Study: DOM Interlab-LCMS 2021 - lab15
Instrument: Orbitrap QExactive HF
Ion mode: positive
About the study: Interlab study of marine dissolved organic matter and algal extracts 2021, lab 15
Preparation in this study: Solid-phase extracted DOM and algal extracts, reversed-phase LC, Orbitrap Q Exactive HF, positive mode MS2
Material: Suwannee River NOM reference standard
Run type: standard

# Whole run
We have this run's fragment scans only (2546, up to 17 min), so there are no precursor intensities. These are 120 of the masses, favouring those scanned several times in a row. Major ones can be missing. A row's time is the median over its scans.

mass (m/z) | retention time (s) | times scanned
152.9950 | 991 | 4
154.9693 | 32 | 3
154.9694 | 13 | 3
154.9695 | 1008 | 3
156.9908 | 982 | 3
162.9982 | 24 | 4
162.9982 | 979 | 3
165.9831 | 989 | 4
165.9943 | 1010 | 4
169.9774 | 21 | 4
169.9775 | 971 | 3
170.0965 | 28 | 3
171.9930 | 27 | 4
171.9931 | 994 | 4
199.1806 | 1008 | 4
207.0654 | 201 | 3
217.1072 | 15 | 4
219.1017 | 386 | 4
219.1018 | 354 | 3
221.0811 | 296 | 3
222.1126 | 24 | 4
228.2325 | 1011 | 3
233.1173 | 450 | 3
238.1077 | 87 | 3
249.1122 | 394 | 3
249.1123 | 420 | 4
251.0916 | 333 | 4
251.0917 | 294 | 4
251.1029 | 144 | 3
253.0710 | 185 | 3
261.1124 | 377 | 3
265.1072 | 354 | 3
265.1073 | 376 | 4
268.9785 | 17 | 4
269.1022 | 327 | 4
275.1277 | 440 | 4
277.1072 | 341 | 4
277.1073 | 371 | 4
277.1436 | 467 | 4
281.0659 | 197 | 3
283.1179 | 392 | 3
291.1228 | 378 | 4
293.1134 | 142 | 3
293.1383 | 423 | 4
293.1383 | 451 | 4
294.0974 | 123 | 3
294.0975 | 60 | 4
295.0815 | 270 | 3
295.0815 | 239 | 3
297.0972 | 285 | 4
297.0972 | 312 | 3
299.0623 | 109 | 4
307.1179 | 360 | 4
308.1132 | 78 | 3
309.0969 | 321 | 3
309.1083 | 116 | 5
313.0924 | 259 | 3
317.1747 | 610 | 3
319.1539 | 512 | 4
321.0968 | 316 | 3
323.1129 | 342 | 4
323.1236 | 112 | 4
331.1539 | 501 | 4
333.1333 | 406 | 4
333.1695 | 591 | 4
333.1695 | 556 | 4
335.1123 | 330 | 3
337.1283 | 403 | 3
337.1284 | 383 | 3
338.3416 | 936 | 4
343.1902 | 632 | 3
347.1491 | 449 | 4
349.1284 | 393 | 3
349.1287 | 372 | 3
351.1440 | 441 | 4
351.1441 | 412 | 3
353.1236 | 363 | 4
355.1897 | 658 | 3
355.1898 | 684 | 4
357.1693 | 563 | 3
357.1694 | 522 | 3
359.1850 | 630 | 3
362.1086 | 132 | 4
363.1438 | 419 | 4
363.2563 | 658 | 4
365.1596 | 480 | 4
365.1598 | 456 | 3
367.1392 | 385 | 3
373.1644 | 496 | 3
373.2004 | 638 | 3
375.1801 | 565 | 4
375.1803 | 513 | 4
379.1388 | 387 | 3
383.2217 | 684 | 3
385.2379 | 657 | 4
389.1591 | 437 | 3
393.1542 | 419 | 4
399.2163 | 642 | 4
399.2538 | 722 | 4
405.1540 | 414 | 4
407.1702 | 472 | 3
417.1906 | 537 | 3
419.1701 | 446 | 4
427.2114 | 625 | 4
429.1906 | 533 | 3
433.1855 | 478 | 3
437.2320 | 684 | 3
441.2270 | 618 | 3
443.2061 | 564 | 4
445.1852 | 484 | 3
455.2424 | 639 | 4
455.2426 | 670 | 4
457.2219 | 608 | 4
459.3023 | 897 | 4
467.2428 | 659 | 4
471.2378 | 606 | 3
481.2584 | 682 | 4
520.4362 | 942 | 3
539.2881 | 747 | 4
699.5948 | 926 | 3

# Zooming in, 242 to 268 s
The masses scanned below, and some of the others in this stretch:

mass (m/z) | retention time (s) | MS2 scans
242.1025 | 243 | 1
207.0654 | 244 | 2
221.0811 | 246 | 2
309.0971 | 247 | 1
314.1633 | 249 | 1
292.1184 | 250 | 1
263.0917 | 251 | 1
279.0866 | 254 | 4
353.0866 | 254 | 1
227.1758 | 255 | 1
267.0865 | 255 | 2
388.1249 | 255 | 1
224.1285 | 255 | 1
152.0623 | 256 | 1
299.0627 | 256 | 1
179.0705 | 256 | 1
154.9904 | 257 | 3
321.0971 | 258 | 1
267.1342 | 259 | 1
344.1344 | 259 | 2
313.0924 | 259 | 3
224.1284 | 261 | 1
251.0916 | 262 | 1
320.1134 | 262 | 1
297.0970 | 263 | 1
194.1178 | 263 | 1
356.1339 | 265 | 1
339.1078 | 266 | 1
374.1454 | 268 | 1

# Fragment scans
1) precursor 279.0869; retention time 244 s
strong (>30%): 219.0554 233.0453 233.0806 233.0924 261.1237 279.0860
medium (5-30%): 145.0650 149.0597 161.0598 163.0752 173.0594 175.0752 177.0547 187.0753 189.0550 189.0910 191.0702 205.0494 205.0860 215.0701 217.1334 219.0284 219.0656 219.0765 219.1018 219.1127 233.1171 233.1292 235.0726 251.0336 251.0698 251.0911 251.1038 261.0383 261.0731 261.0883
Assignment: Mass differences fit C2H6O to 233.0453, C2H4O2 to 219.0656.

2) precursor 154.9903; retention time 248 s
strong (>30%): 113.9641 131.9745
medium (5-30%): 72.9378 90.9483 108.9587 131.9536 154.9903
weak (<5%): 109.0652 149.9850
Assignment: Likely inorganic or metal-containing ion. (p = 0.80)

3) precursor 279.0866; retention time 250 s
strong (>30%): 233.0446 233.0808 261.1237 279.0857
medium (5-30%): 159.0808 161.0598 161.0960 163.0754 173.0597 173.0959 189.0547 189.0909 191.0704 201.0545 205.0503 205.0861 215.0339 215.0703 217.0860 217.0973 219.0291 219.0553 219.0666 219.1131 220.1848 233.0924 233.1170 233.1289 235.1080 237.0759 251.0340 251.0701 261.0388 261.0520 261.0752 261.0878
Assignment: Mass differences fit C2H2O to 237.0759, C2H6O to 233.0446, C2H4O2 to 219.0666, C2H2O3 to 205.0861.

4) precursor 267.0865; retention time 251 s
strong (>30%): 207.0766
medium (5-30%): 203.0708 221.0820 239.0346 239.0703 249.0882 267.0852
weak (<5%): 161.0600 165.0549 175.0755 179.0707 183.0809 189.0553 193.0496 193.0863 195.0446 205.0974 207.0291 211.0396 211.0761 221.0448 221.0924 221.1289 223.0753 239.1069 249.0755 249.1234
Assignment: Best ion formula, uncertain: C13H15O6+. A better scan would help confirm this.

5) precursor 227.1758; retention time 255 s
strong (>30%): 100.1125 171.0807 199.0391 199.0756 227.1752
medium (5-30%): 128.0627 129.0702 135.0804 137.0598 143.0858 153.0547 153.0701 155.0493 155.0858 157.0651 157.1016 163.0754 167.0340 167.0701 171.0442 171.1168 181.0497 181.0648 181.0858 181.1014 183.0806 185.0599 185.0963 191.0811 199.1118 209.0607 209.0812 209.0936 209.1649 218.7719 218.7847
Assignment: The ion is C12H23N2O2+. A better scan would help confirm this.

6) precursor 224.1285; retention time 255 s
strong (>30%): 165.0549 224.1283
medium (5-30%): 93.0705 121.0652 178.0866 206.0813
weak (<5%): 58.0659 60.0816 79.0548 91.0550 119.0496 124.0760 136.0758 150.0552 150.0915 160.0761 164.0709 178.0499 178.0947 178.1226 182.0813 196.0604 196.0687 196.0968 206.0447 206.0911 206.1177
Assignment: The ion is C12H18NO3+. (p = 1.00)

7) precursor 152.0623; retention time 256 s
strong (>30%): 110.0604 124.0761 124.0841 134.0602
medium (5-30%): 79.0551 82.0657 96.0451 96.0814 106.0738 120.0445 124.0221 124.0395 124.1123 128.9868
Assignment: Unknown.

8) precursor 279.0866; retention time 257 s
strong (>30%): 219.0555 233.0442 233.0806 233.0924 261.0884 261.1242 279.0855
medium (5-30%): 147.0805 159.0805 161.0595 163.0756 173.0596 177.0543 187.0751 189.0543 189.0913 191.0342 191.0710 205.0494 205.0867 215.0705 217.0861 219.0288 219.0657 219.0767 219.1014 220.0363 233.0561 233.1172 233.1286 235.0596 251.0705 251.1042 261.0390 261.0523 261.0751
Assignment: Mass differences fit C2H4O2 to 219.0657, CH2O2 + H2O to 215.0705, C2H2O3 to 205.0867.

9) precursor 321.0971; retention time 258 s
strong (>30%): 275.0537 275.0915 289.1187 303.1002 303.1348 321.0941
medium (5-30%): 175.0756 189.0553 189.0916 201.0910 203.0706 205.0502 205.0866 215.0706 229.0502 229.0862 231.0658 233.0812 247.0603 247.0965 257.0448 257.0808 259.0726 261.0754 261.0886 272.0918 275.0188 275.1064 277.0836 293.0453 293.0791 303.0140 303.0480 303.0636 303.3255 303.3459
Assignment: Mass differences fit C5H8O4 to 189.0553. Best ion formula, uncertain: C16H17O7+.

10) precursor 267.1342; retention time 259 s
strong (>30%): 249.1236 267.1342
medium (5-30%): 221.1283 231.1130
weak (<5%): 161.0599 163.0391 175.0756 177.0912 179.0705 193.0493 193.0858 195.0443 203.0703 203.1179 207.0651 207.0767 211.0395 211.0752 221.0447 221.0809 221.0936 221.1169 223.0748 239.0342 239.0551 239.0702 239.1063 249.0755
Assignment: Mass differences fit H2O to 249.1236, 2 H2O to 231.1130. Likely formula C13H18N2O4 ([M+H]+, ion C13H19N2O4+). (p = 0.87)

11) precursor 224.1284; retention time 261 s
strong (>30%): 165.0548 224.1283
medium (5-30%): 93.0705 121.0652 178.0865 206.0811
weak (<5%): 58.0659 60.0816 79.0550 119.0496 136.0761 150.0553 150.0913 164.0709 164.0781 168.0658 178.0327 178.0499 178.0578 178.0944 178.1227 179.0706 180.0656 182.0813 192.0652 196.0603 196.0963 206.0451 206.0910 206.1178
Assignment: The ion is C12H18NO3+. (p = 1.00)

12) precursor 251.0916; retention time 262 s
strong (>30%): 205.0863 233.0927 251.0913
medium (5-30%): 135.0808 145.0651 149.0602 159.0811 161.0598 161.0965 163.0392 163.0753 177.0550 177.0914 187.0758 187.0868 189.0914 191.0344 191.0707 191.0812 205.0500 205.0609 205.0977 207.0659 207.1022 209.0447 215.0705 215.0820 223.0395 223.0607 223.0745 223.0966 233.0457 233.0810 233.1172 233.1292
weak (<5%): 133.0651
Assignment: Mass differences fit H2O to 233.0810, CH2O2 to 205.0863, C2H6O to 205.0500, C2H4O2 to 191.0707. The ion is C13H15O5+. (p = 0.99).
Chance of each structure for C13H14O5 [M+H]+:
Citrinin, CC1=C2C(=COC(C)C2C)C(=O)C(C(=O)O)=C1O (24%)
CC1Cc2c(c(O)c3c(c2C(=O)O)OC(C)C3)O1 (4%)
not listed (72%)

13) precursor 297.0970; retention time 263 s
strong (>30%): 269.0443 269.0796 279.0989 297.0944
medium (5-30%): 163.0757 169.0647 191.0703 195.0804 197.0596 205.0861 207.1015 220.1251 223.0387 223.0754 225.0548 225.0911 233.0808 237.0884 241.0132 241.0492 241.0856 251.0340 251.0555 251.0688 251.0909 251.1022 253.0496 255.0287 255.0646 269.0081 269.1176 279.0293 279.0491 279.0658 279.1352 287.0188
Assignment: Mass differences fit C2H6O to 251.0555. The ion is C14H17O7+. Another ion of the same compound would help confirm this.

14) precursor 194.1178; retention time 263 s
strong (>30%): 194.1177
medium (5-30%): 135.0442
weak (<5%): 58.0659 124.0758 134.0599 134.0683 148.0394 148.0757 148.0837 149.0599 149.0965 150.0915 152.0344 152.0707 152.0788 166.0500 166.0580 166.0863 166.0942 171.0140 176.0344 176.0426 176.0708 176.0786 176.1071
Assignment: The ion is C11H16NO2+. (p = 1.00).
Chance of each structure:
isoproterenol, CC(C)NCC(O)c1ccc(O)c(O)c1 as [M+H-H2O]+ (14%)
2-phenyl-2-(propan-2-ylamino)acetic acid, CC(C)NC(C(=O)O)c1ccccc1 as [M+H]+ (6%)
(4-carboxyphenyl)methyl-trimethylazanium, C[N+](C)(C)Cc1ccc(C(=O)O)cc1 as [M]+ (5%)
2-phenyl-2-(propylamino)acetic acid, CCCNC(C(=O)O)c1ccccc1 as [M+H]+ (4%)
not listed (71%)

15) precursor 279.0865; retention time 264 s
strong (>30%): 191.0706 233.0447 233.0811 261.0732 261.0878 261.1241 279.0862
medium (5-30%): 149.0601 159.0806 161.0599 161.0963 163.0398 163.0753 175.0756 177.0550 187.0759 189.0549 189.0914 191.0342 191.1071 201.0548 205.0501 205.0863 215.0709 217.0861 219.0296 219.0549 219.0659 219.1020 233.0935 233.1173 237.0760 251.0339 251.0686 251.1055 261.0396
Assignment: The ion is C14H15O6+. (p = 0.99)

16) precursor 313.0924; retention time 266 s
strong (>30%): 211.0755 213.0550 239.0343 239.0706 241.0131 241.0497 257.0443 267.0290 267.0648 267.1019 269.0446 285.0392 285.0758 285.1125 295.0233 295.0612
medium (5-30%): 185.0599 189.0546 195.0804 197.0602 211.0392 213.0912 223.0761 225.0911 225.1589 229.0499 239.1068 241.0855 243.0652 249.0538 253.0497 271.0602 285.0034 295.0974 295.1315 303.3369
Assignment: Best ion formula, uncertain: C14H17O8+. Another ion of the same compound would help confirm this.

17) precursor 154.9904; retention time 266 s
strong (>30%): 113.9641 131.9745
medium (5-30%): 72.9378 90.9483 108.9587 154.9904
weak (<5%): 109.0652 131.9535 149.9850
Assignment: Likely inorganic or metal-containing ion. (p = 0.80)

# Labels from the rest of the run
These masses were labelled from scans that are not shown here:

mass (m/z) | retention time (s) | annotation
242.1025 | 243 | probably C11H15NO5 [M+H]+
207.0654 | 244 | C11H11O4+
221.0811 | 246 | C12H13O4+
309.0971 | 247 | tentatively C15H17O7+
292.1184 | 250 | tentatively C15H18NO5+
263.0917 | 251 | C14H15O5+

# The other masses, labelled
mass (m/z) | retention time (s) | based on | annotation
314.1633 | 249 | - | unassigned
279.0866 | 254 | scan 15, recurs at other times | C14H15O6+ (perhaps background, or a peak's tail)
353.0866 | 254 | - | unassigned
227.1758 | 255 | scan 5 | probably C12H23N2O2+
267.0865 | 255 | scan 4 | tentatively C13H15O6+
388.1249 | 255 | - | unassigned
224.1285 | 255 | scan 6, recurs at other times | C12H18NO3+ (perhaps background, or a peak's tail)
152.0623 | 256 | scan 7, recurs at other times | unassigned (perhaps background, or a peak's tail)
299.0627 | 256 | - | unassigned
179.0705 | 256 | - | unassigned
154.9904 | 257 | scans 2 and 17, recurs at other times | probably an inorganic or metal-containing ion (perhaps background, or a peak's tail)
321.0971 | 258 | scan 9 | tentatively C16H17O7+
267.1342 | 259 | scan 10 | probably C13H18N2O4 [M+H]+
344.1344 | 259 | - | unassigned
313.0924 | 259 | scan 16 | tentatively C14H17O8+
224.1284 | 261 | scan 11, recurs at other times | C12H18NO3+ (perhaps background, or a peak's tail)
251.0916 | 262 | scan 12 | C13H15O5+
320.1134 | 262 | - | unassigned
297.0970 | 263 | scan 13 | probably C14H17O7+
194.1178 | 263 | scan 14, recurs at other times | C11H16NO2+ (perhaps background, or a peak's tail)
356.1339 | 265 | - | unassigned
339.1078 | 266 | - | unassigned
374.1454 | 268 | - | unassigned